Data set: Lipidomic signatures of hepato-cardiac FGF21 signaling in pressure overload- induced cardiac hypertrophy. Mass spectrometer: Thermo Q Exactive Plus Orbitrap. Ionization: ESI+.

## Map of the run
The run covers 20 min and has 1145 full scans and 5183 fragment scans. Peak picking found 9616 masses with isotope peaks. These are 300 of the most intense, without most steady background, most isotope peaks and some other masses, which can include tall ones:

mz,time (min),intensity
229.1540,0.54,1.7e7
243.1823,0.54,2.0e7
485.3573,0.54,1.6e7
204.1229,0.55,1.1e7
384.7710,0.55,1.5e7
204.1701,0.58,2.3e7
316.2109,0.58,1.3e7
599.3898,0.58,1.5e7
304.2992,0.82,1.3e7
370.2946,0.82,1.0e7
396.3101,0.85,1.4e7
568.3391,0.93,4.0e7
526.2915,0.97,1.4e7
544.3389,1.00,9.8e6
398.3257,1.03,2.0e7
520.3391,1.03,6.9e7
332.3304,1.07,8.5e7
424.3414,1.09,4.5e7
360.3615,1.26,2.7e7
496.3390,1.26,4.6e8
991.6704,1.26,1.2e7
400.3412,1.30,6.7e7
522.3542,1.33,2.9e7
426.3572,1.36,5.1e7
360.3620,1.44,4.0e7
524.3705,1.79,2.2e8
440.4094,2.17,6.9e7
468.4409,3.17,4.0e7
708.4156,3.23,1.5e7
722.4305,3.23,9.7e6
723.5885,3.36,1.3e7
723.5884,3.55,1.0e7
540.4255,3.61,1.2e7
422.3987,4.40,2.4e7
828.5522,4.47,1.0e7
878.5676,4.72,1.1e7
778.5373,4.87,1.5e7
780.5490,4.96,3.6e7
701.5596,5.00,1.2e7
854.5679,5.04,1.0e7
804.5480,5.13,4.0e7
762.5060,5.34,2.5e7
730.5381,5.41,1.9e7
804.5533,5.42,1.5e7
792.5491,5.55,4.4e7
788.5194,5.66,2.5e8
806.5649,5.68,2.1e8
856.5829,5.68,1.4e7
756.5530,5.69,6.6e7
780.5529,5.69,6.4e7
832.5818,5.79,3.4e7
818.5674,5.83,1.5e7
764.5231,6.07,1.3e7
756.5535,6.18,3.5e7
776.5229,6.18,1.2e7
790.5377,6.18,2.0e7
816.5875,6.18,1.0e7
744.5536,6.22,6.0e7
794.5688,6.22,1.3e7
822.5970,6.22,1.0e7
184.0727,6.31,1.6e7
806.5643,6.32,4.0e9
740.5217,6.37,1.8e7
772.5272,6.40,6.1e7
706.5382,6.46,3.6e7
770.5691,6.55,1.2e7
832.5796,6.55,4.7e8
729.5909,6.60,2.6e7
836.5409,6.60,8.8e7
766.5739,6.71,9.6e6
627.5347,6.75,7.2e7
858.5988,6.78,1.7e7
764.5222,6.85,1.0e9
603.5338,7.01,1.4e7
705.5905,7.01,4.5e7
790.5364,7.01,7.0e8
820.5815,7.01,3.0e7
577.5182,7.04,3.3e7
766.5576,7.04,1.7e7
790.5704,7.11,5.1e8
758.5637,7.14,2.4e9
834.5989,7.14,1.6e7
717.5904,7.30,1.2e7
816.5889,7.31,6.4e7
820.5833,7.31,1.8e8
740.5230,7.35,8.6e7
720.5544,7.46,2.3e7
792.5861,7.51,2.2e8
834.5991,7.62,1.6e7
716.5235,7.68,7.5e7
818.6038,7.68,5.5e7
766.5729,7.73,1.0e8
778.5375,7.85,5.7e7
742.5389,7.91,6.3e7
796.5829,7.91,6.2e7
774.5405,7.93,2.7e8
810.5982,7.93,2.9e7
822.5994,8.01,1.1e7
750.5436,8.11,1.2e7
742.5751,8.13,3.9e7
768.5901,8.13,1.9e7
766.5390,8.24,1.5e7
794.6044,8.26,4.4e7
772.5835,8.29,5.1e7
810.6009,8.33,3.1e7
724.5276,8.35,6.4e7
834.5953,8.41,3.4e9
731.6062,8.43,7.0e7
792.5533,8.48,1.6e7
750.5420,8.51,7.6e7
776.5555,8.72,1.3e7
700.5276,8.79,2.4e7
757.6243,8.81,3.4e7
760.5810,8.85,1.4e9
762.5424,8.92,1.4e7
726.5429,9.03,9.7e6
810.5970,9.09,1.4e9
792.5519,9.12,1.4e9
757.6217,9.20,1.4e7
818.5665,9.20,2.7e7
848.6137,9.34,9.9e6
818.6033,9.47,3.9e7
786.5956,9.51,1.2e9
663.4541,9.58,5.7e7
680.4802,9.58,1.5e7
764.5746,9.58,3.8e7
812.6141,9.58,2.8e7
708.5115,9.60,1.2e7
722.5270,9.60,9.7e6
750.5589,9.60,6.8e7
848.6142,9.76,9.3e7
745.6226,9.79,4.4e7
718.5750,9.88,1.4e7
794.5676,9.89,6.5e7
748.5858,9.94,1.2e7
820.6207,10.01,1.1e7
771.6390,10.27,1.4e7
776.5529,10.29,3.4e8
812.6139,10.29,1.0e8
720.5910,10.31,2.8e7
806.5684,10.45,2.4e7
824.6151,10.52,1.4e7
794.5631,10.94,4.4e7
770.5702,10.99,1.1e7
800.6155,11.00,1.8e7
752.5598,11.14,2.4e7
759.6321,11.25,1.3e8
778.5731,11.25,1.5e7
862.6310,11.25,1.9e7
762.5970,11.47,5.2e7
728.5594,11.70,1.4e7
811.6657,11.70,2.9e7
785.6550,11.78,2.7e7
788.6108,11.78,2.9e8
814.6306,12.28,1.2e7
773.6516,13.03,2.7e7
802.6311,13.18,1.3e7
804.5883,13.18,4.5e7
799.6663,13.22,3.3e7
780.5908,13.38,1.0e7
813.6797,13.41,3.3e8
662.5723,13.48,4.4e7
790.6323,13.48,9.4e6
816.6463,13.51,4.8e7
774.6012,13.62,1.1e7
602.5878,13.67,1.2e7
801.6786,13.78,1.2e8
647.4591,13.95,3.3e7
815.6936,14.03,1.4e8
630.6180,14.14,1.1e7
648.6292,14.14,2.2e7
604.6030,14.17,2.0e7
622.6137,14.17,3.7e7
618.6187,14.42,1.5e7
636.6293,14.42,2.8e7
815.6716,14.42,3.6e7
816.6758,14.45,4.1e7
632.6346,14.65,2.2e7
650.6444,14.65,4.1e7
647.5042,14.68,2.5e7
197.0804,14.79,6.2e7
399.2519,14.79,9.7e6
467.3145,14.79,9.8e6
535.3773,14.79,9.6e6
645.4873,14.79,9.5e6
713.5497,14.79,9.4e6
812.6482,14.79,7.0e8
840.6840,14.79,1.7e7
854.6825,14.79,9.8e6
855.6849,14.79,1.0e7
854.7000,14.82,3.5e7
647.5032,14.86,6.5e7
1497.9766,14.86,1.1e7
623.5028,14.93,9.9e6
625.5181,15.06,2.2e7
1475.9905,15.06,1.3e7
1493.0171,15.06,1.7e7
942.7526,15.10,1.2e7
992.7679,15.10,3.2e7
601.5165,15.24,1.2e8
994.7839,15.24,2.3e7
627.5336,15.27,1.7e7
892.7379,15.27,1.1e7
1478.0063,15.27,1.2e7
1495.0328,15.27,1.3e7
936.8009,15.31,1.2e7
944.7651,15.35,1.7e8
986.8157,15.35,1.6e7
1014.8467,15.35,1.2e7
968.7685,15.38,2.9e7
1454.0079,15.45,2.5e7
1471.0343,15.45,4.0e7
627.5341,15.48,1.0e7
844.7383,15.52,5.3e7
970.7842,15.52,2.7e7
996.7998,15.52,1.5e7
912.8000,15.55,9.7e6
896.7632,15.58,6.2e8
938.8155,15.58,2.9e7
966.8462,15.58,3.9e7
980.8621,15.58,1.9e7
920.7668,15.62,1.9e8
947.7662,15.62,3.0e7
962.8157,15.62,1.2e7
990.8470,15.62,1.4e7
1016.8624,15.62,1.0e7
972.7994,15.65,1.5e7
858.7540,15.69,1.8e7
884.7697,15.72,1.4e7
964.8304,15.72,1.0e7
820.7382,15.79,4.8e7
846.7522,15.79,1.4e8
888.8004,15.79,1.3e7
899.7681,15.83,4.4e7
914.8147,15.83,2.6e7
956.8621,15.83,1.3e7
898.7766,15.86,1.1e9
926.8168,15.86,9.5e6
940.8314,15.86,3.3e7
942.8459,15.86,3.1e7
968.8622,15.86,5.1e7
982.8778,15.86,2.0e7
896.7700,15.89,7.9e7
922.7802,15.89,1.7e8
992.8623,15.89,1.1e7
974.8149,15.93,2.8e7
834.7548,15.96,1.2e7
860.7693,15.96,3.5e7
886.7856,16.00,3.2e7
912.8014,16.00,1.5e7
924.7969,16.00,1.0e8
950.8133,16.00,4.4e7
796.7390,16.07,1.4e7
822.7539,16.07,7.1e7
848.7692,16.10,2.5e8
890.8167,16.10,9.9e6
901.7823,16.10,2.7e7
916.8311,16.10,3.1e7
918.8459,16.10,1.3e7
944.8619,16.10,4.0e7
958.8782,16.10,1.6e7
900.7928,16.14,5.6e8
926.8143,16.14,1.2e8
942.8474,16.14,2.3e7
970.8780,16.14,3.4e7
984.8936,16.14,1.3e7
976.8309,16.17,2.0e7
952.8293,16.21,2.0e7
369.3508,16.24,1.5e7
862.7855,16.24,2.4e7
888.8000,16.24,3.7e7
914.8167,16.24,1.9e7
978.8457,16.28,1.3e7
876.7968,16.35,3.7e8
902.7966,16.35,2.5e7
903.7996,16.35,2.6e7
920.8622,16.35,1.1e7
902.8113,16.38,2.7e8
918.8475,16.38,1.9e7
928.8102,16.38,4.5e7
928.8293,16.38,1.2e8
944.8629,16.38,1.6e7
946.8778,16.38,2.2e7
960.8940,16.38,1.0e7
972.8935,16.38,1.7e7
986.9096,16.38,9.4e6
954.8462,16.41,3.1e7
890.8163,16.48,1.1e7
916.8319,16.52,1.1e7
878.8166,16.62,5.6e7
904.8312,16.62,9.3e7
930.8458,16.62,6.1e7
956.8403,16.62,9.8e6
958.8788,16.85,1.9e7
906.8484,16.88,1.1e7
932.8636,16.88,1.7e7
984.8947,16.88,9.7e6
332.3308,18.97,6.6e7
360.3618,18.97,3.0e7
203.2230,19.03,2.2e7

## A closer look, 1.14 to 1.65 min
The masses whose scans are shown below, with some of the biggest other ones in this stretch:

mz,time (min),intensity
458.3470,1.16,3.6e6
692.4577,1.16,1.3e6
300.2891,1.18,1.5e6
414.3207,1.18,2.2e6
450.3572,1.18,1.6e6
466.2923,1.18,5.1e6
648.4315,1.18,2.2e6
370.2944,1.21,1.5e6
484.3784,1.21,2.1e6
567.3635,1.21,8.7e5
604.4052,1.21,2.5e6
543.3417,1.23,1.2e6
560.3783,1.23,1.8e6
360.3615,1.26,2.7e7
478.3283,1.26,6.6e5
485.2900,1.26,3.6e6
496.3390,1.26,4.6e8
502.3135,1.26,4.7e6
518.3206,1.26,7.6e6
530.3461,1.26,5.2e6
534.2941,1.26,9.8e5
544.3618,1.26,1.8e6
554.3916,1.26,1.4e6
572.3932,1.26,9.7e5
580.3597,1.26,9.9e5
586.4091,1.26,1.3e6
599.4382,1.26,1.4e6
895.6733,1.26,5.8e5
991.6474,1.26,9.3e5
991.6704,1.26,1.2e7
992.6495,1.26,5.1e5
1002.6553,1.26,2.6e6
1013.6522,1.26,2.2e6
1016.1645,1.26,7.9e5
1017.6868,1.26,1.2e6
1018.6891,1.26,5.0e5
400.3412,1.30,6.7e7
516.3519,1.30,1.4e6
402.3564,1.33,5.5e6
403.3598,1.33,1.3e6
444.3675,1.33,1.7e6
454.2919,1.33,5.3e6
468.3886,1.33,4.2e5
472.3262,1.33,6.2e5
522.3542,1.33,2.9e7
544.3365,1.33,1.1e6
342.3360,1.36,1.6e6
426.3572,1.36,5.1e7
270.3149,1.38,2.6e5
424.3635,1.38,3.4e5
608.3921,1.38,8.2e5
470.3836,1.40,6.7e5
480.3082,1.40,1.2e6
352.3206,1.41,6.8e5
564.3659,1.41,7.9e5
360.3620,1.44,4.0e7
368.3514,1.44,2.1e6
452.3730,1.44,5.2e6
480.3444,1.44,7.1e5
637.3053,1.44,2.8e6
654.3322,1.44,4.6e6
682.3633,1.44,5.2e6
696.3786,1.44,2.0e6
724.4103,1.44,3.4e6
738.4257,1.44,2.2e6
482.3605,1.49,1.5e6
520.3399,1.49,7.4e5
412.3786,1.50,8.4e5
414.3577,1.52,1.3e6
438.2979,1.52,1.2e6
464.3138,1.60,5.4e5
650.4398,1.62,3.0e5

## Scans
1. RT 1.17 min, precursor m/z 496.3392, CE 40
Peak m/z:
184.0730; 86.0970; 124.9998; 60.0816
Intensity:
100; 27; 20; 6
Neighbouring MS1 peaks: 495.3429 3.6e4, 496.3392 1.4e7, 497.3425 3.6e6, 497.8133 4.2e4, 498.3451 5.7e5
Lipid: LPC 16:0 (C24H50NO7P, [M+H]+).
Peak assignments:
m/z 60.0816 C3H10N+
m/z 86.0970 C5H12N+
m/z 124.9998 C2H6O4P+

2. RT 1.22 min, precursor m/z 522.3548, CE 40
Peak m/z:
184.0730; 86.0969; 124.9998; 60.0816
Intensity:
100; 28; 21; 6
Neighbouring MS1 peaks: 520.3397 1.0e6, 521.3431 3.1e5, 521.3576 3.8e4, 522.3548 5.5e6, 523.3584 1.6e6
[M+H]+ of LPC 18:1, C26H52NO7P (rule-based lipid annotation).
Peak assignments:
m/z 60.0816 C3H10N+
m/z 86.0969 C5H12N+
m/z 124.9998 C2H6O4P+

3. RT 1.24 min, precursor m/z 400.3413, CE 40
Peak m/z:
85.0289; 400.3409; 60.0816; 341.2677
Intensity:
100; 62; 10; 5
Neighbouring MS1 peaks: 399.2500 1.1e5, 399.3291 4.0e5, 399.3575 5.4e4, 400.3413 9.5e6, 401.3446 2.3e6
Composition C23H46NO4+; not identified further. (p = 1.00). Likely class: Fatty Acyls.
Peak assignments:
m/z 60.0816 C3H10N+
m/z 85.0289 C4H5O2+
m/z 341.2677 C20H37O4+
m/z 400.3409 C23H46NO4+ (precursor)

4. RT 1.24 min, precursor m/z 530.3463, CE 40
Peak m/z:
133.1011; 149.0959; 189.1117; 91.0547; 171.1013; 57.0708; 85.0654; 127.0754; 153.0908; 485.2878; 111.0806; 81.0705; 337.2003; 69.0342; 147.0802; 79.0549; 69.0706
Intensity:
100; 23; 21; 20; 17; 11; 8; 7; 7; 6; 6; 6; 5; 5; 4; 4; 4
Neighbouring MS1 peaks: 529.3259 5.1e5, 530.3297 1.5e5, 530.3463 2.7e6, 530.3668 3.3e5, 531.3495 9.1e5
Ion C31H48NO6+, likely [M+NH4]+ of C31H44O6; structure open. (p = 0.90). Likely class: Benzene and substituted derivatives.
Peak assignments:
m/z 57.0708 C4H9+
m/z 69.0342 C4H5O+
m/z 69.0706 C5H9+
m/z 79.0549 C6H7+
m/z 81.0705 C6H9+
m/z 85.0654 C5H9O+
m/z 91.0547 C7H7+
m/z 111.0806 C7H11O+
m/z 127.0754 C7H11O2+
m/z 133.1011 C10H13+
m/z 147.0802 C10H11O+
m/z 149.0959 C10H13O+
m/z 153.0908 C9H13O2+
m/z 171.1013 C9H15O3+
m/z 189.1117 C9H17O4+
m/z 337.2003 C19H29O5+

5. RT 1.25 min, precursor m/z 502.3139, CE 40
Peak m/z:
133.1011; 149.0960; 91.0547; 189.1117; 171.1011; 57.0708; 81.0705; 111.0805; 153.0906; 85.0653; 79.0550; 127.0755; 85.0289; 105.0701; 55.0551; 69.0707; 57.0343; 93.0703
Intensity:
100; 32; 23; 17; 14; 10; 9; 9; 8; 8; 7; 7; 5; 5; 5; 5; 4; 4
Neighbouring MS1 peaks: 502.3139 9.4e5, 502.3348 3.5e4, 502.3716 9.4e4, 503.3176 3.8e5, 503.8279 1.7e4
C29H40O6, [M+NH4]+: CCCc1ccc(C2OC(C(O)CO)C3OC(c4ccc(CCC)cc4)OC(CCC)C3O2)cc1 or an isomer (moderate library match). Class: Benzene and substituted derivatives.
Peak assignments:
m/z 79.0550 C6H7+
m/z 85.0653 C5H9O+
m/z 91.0547 C7H7+
m/z 105.0701 C8H9+
m/z 133.1011 C10H13+
m/z 149.0960 C10H13O+
m/z 153.0906 C9H13O2+
m/z 171.1011 C9H15O3+
m/z 189.1117 C9H17O4+

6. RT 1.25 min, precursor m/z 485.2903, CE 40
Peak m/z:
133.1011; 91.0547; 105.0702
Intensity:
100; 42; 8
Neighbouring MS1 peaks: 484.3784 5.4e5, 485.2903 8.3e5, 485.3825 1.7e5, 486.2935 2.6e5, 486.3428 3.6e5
Level 3: C29H40O6 | [M+H]+ | CCCc1ccc(C2OC(C(O)CO)C3OC(c4ccc(CCC)cc4)OC(CCC)C3O2)cc1 or isomer. Belongs to Benzene and substituted derivatives.
Peak assignments:
m/z 91.0547 C7H7+
m/z 105.0702 C8H9+
m/z 133.1011 C10H13+

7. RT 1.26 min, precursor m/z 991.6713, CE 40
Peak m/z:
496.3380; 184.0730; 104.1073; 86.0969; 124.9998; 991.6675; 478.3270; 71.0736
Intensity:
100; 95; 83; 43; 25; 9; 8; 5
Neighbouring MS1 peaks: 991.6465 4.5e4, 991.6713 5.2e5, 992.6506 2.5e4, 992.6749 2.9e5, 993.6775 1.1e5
Comes out with scan 1, and the two masses fit one molecule, C24H50NO7P, as [M+H]+ there and [2M+H]+ here. The ion is then C48H101N2O14P2+.
Peak assignments:
m/z 86.0969 C5H12N+
m/z 104.1073 C5H14NO+
m/z 124.9998 C2H6O4P+
m/z 991.6675 C48H101N2O14P2+ (precursor)

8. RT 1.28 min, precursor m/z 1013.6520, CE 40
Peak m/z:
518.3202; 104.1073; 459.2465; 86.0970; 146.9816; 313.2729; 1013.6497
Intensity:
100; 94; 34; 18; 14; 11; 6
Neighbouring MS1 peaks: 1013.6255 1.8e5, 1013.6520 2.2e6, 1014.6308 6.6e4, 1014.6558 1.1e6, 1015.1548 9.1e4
Appears at about the same time as scan 1, and the two masses fit one molecule, C24H50NO7P, as [M+H]+ there and [2M+Na]+ here. So this ion is probably C48H100N2NaO14P2+.
Peak assignments:
m/z 86.0970 C5H12N+
m/z 104.1073 C5H14NO+
m/z 313.2729 C19H37O3+
m/z 1013.6497 C48H100N2NaO14P2+ (precursor)

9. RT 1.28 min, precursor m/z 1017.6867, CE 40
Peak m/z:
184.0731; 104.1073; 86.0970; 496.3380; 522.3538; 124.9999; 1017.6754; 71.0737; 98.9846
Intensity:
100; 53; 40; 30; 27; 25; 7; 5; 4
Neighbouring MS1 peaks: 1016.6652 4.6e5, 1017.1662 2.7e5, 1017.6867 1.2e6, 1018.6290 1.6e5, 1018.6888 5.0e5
By mass alone: 104.1073 C5H14NO+, 86.0970 C5H12N+.

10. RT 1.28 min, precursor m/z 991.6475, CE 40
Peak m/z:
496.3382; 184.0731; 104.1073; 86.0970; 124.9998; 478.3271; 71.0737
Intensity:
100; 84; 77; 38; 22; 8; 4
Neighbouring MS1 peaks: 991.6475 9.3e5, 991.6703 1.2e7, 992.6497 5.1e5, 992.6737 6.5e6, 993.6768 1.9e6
By mass alone: 104.1073 C5H14NO+, 86.0970 C5H12N+. The spectrum may be mixed.

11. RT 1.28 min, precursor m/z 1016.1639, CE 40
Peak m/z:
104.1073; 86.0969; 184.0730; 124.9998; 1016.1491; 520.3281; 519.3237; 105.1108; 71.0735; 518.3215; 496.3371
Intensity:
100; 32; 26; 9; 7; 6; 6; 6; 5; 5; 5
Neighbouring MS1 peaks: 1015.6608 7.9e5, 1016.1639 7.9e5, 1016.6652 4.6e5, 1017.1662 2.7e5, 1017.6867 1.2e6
By mass alone: 104.1073 C5H14NO+, 86.0969 C5H12N+.

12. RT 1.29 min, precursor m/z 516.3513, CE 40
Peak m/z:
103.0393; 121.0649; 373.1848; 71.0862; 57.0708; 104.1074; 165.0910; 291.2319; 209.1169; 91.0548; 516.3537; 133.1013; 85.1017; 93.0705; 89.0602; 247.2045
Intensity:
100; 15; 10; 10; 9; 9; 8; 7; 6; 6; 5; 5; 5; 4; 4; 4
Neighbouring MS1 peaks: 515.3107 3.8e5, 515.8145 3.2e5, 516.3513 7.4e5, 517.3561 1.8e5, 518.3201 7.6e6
Ion C27H50NO8+, likely [M+NH4]+ of C27H46O8; structure open. (p = 0.91).
Candidates for C27H46O8 [M+NH4]+, with the chance of each:
CCCCCCCCCc1ccc(OCCOCCOCCOCCOCCOCC(=O)O)cc1 0.32
CCCCCCC(C)(C)c1ccc(OCCOCCOCCOCCOCCOCC(=O)O)cc1 (in silico) 0.06
CCC(C)CCC(CC)c1ccc(OCCOCCOCCOCCOCCOCC(=O)O)cc1 0.04
none of these 0.58
Peak assignments:
m/z 57.0708 C4H9+
m/z 71.0862 C5H11+
m/z 85.1017 C6H13+
m/z 91.0548 C7H7+
m/z 93.0705 C7H9+
m/z 103.0393 C4H7O3+
m/z 121.0649 C8H9O+
m/z 133.1013 C10H13+
m/z 165.0910 C10H13O2+
m/z 209.1169 C12H17O3+
m/z 291.2319 C19H31O2+
m/z 373.1848 C18H29O8+
m/z 516.3537 C27H50NO8+ (precursor)

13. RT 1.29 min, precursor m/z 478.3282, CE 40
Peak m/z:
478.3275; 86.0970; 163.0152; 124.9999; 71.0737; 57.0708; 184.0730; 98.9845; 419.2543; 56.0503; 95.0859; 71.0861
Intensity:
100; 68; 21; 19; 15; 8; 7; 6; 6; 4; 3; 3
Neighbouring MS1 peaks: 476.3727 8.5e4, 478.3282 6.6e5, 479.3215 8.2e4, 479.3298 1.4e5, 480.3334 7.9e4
Probably LPC 16:0, C24H50NO7P, as [M+H-H2O]+. (p = 0.80).
Peak assignments:
m/z 56.0503 C3H6N+
m/z 57.0708 C4H9+
m/z 71.0861 C5H11+
m/z 86.0970 C5H12N+
m/z 95.0859 C7H11+
m/z 98.9845 H4O4P+
m/z 124.9999 C2H6O4P+
m/z 163.0152 C5H8O4P+
m/z 419.2543 C21H40O6P+
m/z 478.3275 C24H49NO6P+ (precursor)

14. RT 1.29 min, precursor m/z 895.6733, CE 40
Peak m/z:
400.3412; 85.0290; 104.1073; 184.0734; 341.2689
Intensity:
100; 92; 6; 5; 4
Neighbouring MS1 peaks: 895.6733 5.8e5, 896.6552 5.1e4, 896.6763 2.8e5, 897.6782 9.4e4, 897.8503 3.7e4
By mass alone: 104.1073 C5H14NO+, 85.0290 C4H5O2+.

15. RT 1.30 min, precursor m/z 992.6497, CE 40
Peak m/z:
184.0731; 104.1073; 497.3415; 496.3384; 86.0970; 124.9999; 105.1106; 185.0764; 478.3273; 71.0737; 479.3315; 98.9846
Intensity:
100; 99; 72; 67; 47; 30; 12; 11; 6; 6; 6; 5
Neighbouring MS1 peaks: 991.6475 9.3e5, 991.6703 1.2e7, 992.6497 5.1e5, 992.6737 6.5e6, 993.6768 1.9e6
By mass alone: 104.1073 C5H14NO+, 86.0970 C5H12N+. The spectrum may be mixed.

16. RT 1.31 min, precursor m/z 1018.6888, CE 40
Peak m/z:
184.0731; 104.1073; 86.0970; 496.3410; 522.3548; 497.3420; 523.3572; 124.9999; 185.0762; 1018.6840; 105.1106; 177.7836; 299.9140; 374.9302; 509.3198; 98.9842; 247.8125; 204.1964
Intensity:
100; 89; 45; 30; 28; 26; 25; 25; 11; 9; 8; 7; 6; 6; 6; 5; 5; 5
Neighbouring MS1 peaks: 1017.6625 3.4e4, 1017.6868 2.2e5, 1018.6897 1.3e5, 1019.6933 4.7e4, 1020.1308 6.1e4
By mass alone: 104.1073 C5H14NO+, 86.0970 C5H12N+.

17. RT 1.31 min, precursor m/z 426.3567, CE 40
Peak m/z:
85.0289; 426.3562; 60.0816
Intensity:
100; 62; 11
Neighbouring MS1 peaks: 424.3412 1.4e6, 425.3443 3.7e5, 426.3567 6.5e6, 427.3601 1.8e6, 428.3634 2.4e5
Composition C25H48NO4+; not identified further. (p = 1.00). Likely class: Fatty Acyls.
Peak assignments:
m/z 60.0816 C3H10N+
m/z 85.0289 C4H5O2+
m/z 426.3562 C25H48NO4+ (precursor)

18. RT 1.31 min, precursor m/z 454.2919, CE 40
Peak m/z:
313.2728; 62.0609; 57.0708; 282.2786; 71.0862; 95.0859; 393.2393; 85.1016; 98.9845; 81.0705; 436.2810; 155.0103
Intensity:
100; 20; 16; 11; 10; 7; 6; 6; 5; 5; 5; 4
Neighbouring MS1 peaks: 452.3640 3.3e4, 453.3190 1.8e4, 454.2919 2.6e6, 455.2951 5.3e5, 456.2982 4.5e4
LPE 16:0, C21H44NO7P, [M+H]+; lysophosphatidylethanolamine by its class-specific fragments.
Peak assignments:
m/z 57.0708 C4H9+
m/z 62.0609 C2H8NO+
m/z 71.0862 C5H11+
m/z 81.0705 C6H9+
m/z 85.1016 C6H13+
m/z 95.0859 C7H11+
m/z 98.9845 H4O4P+
m/z 155.0103 C3H8O5P+
m/z 282.2786 C18H36NO+
m/z 313.2728 C19H37O3+
m/z 393.2393 C19H38O6P+
m/z 436.2810 C21H43NO6P+

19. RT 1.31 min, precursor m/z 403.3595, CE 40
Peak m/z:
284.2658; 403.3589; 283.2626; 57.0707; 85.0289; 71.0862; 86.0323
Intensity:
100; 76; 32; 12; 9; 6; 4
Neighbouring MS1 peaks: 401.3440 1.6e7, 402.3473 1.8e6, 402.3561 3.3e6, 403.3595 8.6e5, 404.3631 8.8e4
Ion formula probably C23H48NO4+. The selected precursor is its M+1 isotope peak.

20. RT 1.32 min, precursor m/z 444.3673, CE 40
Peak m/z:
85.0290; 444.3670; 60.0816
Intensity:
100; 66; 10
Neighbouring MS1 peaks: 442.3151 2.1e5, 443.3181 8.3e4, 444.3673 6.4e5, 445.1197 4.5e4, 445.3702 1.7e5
Fragments are those of a acylcarnitine. Mass fits CAR 18:0;O, C25H49NO5, as [M+H]+.
Peak assignments:
m/z 60.0816 C3H10N+
m/z 85.0290 C4H5O2+
m/z 444.3670 C25H50NO5+ (precursor)

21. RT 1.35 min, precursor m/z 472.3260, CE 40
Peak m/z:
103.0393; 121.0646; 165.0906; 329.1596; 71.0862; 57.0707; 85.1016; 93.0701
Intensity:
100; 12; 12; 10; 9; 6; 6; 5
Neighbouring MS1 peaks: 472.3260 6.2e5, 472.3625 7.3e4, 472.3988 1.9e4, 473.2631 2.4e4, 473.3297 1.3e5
Ion C25H46NO7+, likely [M+NH4]+ of C25H42O7; structure open. (p = 0.98).
Candidates for C25H42O7 [M+NH4]+, with the chance of each:
CCCCCCCCCc1ccc(OCCOCCOCCOCCOCC(=O)O)cc1 0.18
CCCCCCC(C)(C)c1ccc(OCCOCCOCCOCCOCC(=O)O)cc1 (in silico) 0.03
none of these 0.79
Peak assignments:
m/z 57.0707 C4H9+
m/z 71.0862 C5H11+
m/z 85.1016 C6H13+
m/z 93.0701 C7H9+
m/z 103.0393 C4H7O3+
m/z 121.0646 C8H9O+
m/z 165.0906 C10H13O2+
m/z 329.1596 C16H25O7+

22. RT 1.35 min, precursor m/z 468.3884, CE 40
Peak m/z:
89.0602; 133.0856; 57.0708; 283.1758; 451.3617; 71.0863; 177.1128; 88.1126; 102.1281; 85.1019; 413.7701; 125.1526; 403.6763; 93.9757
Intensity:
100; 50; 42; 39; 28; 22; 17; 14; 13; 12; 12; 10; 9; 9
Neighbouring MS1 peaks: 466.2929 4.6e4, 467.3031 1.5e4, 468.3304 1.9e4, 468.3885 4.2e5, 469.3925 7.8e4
Tentatively Hexaethylene glycol monododecyl ether, CCCCCCCCCCCCOCCOCCOCCOCCOCCOCCO or a related isomer (C24H50O7, [M+NH4]+). (p = 0.54). Likely class: Organooxygen compounds.
Peak assignments:
m/z 57.0708 C4H9+
m/z 71.0863 C5H11+
m/z 85.1019 C6H13+
m/z 283.1758 C12H27O7+
m/z 451.3617 C24H51O7+

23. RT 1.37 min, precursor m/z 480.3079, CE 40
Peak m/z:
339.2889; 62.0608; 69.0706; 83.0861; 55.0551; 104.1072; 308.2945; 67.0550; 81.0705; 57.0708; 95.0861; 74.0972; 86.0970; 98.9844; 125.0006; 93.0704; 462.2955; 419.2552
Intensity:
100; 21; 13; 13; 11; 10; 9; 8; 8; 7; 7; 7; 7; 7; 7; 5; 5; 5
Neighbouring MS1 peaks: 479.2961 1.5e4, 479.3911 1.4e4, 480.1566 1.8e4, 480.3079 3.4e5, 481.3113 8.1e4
Fragments are those of a lysophosphatidylethanolamine. Mass fits LPE 18:1, C23H46NO7P, as [M+H]+.
Peak assignments:
m/z 55.0551 C4H7+
m/z 57.0708 C4H9+
m/z 62.0608 C2H8NO+
m/z 67.0550 C5H7+
m/z 69.0706 C5H9+
m/z 74.0972 C4H12N+
m/z 81.0705 C6H9+
m/z 83.0861 C6H11+
m/z 93.0704 C7H9+
m/z 95.0861 C7H11+
m/z 98.9844 H4O4P+
m/z 308.2945 C20H38NO+
m/z 339.2889 C21H39O3+
m/z 419.2552 C21H40O6P+

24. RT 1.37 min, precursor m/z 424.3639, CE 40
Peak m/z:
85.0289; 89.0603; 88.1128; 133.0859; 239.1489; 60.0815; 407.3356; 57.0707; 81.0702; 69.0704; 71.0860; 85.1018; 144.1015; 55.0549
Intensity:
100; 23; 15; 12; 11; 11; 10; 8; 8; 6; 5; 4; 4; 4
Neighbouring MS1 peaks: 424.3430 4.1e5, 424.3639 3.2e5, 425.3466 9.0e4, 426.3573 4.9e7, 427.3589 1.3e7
Likely Laureth-5, CCCCCCCCCCCCOCCOCCOCCOCCOCCO or a close isomer (C22H46O6, [M+NH4]+). (p = 0.73) Likely class: Organooxygen compounds. The spectrum may be mixed.
Peak assignments:
m/z 55.0549 C4H7+
m/z 57.0707 C4H9+
m/z 69.0704 C5H9+
m/z 71.0860 C5H11+
m/z 81.0702 C6H9+
m/z 85.0289 C4H5O2+
m/z 85.1018 C6H13+
m/z 239.1489 C10H23O6+
m/z 407.3356 C22H47O6+

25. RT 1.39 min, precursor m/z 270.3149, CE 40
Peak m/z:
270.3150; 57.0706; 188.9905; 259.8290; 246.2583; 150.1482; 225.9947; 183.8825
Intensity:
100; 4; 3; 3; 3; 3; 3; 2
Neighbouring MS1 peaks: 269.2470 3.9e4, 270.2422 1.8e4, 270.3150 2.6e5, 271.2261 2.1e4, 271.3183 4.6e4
Ion formula probably C18H40N+.

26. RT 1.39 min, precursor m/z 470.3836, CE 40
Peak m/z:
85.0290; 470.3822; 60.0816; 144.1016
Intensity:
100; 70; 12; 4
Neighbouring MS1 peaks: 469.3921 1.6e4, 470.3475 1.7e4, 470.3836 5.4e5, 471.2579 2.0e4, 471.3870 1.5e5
CAR 20:1;O, C27H51NO5, [M+H]+; acylcarnitine by its class-specific fragments.
Peak assignments:
m/z 60.0816 C3H10N+
m/z 85.0290 C4H5O2+
m/z 144.1016 C7H14NO2+
m/z 470.3822 C27H52NO5+ (precursor)

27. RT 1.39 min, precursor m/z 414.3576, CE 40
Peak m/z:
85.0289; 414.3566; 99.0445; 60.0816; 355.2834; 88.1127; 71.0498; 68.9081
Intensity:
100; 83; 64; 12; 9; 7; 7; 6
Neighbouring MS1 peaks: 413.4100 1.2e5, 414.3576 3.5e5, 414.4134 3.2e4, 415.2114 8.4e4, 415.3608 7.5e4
[M+H]+ of CAR 17:0, C24H47NO4 (rule-based lipid annotation).
Peak assignments:
m/z 60.0816 C3H10N+
m/z 71.0498 C4H7O+
m/z 85.0289 C4H5O2+
m/z 88.1127 C5H14N+
m/z 99.0445 C5H7O2+
m/z 355.2834 C21H39O4+
m/z 414.3566 C24H48NO4+ (precursor)

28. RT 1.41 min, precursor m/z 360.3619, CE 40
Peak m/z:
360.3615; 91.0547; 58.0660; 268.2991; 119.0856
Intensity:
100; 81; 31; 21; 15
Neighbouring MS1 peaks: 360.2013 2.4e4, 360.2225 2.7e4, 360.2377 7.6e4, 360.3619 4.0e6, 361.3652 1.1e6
Ion C25H46N+, likely [M]+ of C25H46N; structure open. (p = 0.96). Likely class: Benzene and substituted derivatives.
Candidates for C25H46N [M]+, with the chance of each:
(4-ethylphenyl)methyl-dimethyl-tetradecylazanium, CCCCCCCCCCCCCC[N+](C)(C)Cc1ccc(CC)cc1 0.49
Cetalkonium, CCCCCCCCCCCCCCCC[N+](C)(C)Cc1ccccc1 0.13
none of these 0.38
Peak assignments:
m/z 58.0660 C3H8N+
m/z 91.0547 C7H7+
m/z 119.0856 C9H11+
m/z 268.2991 C18H38N+
m/z 360.3615 C25H46N+ (precursor)

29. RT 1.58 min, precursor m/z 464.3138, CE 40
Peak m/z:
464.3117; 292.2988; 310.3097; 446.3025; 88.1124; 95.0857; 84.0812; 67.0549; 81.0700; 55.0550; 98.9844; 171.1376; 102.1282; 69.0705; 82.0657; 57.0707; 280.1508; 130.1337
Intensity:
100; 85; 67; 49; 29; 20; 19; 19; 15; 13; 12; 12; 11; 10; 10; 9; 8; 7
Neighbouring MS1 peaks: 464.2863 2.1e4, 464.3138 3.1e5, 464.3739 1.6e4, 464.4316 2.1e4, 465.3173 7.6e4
Composition C23H47NO6P+; not identified further. (p = 1.00). Likely class: Glycerophospholipids.
Peak assignments:
m/z 55.0550 C4H7+
m/z 57.0707 C4H9+
m/z 67.0549 C5H7+
m/z 69.0705 C5H9+
m/z 81.0700 C6H9+
m/z 82.0657 C5H8N+
m/z 84.0812 C5H10N+
m/z 88.1124 C5H14N+
m/z 95.0857 C7H11+
m/z 98.9844 H4O4P+
m/z 102.1282 C6H16N+
m/z 171.1376 C10H19O2+
m/z 310.3097 C20H40NO+
m/z 446.3025 C23H45NO5P+
m/z 464.3117 C23H47NO6P+ (precursor)

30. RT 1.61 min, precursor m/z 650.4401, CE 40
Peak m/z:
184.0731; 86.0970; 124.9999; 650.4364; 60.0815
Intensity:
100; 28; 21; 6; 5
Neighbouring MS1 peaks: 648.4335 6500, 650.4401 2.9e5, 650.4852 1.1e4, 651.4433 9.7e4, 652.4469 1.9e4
Probably PC 25:1;O, C33H65NO9P, as [M]+. (p = 0.70).
Peak assignments:
m/z 60.0815 C3H10N+
m/z 86.0970 C5H12N+
m/z 124.9999 C2H6O4P+
m/z 650.4364 C33H65NO9P+ (precursor)

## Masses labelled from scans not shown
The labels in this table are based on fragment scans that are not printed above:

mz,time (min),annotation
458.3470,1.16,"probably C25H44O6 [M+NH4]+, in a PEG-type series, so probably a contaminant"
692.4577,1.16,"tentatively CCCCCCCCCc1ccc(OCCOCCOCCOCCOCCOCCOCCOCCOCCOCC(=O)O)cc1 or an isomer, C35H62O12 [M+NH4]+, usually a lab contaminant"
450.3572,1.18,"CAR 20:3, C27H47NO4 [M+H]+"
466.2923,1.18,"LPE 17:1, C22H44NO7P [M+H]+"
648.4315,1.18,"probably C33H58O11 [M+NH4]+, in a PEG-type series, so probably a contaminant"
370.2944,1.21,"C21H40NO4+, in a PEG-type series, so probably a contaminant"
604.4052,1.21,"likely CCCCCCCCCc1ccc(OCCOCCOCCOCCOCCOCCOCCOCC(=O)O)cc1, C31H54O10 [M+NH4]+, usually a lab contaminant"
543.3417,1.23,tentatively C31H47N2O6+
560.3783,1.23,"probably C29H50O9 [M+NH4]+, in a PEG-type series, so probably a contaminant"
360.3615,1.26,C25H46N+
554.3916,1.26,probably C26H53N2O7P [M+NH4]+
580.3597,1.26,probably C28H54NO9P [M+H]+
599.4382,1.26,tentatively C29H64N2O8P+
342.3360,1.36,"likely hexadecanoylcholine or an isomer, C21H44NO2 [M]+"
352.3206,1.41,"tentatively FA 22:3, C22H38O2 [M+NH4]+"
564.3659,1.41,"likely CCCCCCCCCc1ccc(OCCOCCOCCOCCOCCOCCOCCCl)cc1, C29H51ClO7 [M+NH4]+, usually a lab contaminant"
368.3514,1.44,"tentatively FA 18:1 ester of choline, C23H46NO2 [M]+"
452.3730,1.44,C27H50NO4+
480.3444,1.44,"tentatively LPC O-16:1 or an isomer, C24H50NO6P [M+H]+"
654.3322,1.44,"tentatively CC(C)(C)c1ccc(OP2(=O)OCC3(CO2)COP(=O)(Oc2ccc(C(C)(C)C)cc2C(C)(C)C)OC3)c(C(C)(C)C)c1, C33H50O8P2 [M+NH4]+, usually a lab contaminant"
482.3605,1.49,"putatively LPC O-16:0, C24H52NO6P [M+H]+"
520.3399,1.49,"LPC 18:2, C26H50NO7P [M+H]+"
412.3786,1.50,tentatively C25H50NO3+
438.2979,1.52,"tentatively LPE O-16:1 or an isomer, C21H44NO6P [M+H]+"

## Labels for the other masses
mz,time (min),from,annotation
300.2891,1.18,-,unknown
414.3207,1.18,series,"probably a PEG-type polymer or detergent, one of a series with steps of C2H4O"
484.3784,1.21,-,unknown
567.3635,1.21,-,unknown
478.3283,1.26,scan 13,"likely LPC 16:0, C24H50NO7P [M+H-H2O]+"
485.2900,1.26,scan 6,"tentatively CCCc1ccc(C2OC(C(O)CO)C3OC(c4ccc(CCC)cc4)OC(CCC)C3O2)cc1 or an isomer, C29H40O6 [M+H]+"
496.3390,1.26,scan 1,"LPC 16:0, C24H50NO7P [M+H]+"
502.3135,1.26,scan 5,"tentatively CCCc1ccc(C2OC(C(O)CO)C3OC(c4ccc(CCC)cc4)OC(CCC)C3O2)cc1 or an isomer, C29H40O6 [M+NH4]+"
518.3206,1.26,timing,probably [M+Na]+ of the molecule that gives 496.3390 (LPC 16:0)
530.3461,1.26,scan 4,probably C31H44O6 [M+NH4]+
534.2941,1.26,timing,probably [M+K]+ of the molecule that gives 496.3390 (LPC 16:0)
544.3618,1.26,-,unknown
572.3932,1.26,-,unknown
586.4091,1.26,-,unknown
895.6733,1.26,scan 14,unknown
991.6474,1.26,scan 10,unknown
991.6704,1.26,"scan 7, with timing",probably [2M+H]+ of the molecule that gives 496.3390 (LPC 16:0)
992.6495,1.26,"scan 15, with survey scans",probably an isotope peak of 991.6474
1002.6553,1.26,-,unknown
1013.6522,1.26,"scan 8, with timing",probably [2M+Na]+ of the molecule that gives 496.3390 (LPC 16:0)
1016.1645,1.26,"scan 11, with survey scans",probably an isotope peak of 1015.6611
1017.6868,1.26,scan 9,unknown
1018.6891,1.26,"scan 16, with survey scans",probably an isotope peak of 1017.6868
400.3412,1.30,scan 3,C23H46NO4+
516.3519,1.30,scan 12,"probably C27H46O8 [M+NH4]+, in a PEG-type series, so probably a contaminant"
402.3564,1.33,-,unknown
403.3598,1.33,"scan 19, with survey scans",probably an isotope peak of 402.3564
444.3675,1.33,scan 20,"CAR 18:0;O, C25H49NO5 [M+H]+"
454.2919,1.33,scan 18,"LPE 16:0, C21H44NO7P [M+H]+"
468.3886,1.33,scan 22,"tentatively Hexaethylene glycol monododecyl ether or an isomer, C24H50O7 [M+NH4]+, usually a lab contaminant"
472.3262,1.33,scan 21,probably C25H42O7 [M+NH4]+
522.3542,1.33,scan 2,"LPC 18:1, C26H52NO7P [M+H]+"
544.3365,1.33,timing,probably [M+Na]+ of the molecule that gives 522.3542 (LPC 18:1)
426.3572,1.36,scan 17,C25H48NO4+
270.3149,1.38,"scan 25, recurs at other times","tentatively C18H40N+ (perhaps background, or a peak's tail)"
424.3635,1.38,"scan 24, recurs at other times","likely Laureth-5 or an isomer, C22H46O6 [M+NH4]+ (the spectrum may be mixed), usually a lab contaminant (perhaps background, or a peak's tail)"
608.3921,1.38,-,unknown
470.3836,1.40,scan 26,"CAR 20:1;O, C27H51NO5 [M+H]+"
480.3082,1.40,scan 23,"LPE 18:1, C23H46NO7P [M+H]+"
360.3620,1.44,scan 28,probably C25H46N [M]+
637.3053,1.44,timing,"probably [M+H]+ of the molecule that gives 654.3322 (C33H50O8P2), usually a lab contaminant"
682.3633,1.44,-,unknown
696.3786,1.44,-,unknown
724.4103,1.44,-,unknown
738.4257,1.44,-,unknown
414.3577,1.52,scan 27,"CAR 17:0, C24H47NO4 [M+H]+"
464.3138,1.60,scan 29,C23H47NO6P+
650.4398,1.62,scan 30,"likely PC 25:1;O, C33H65NO9P [M]+"

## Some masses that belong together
- At 1.26 min, 5 masses probably come from one molecule, LPC 16:0 (C24H50NO7P): 496.3390 [M+H]+, 518.3206 [M+Na]+, 534.2941 [M+K]+, 991.6704 [2M+H]+ and 1013.6522 [2M+Na]+.
- At 1.33 min, 2 masses probably come from one molecule, LPC 18:1 (C26H52NO7P): 522.3542 [M+H]+ and 544.3365 [M+Na]+.
- At 1.44 min, 2 masses probably come from one molecule, tentatively CC(C)(C)c1ccc(OP2(=O)OCC3(CO2)COP(=O)(Oc2ccc(C(C)(C)C)cc2C(C)(C)C)OC3)c(C(C)(C)C)c1 (C33H50O8P2), usually a lab contaminant: 654.3322 [M+NH4]+ and 637.3053 [M+H]+.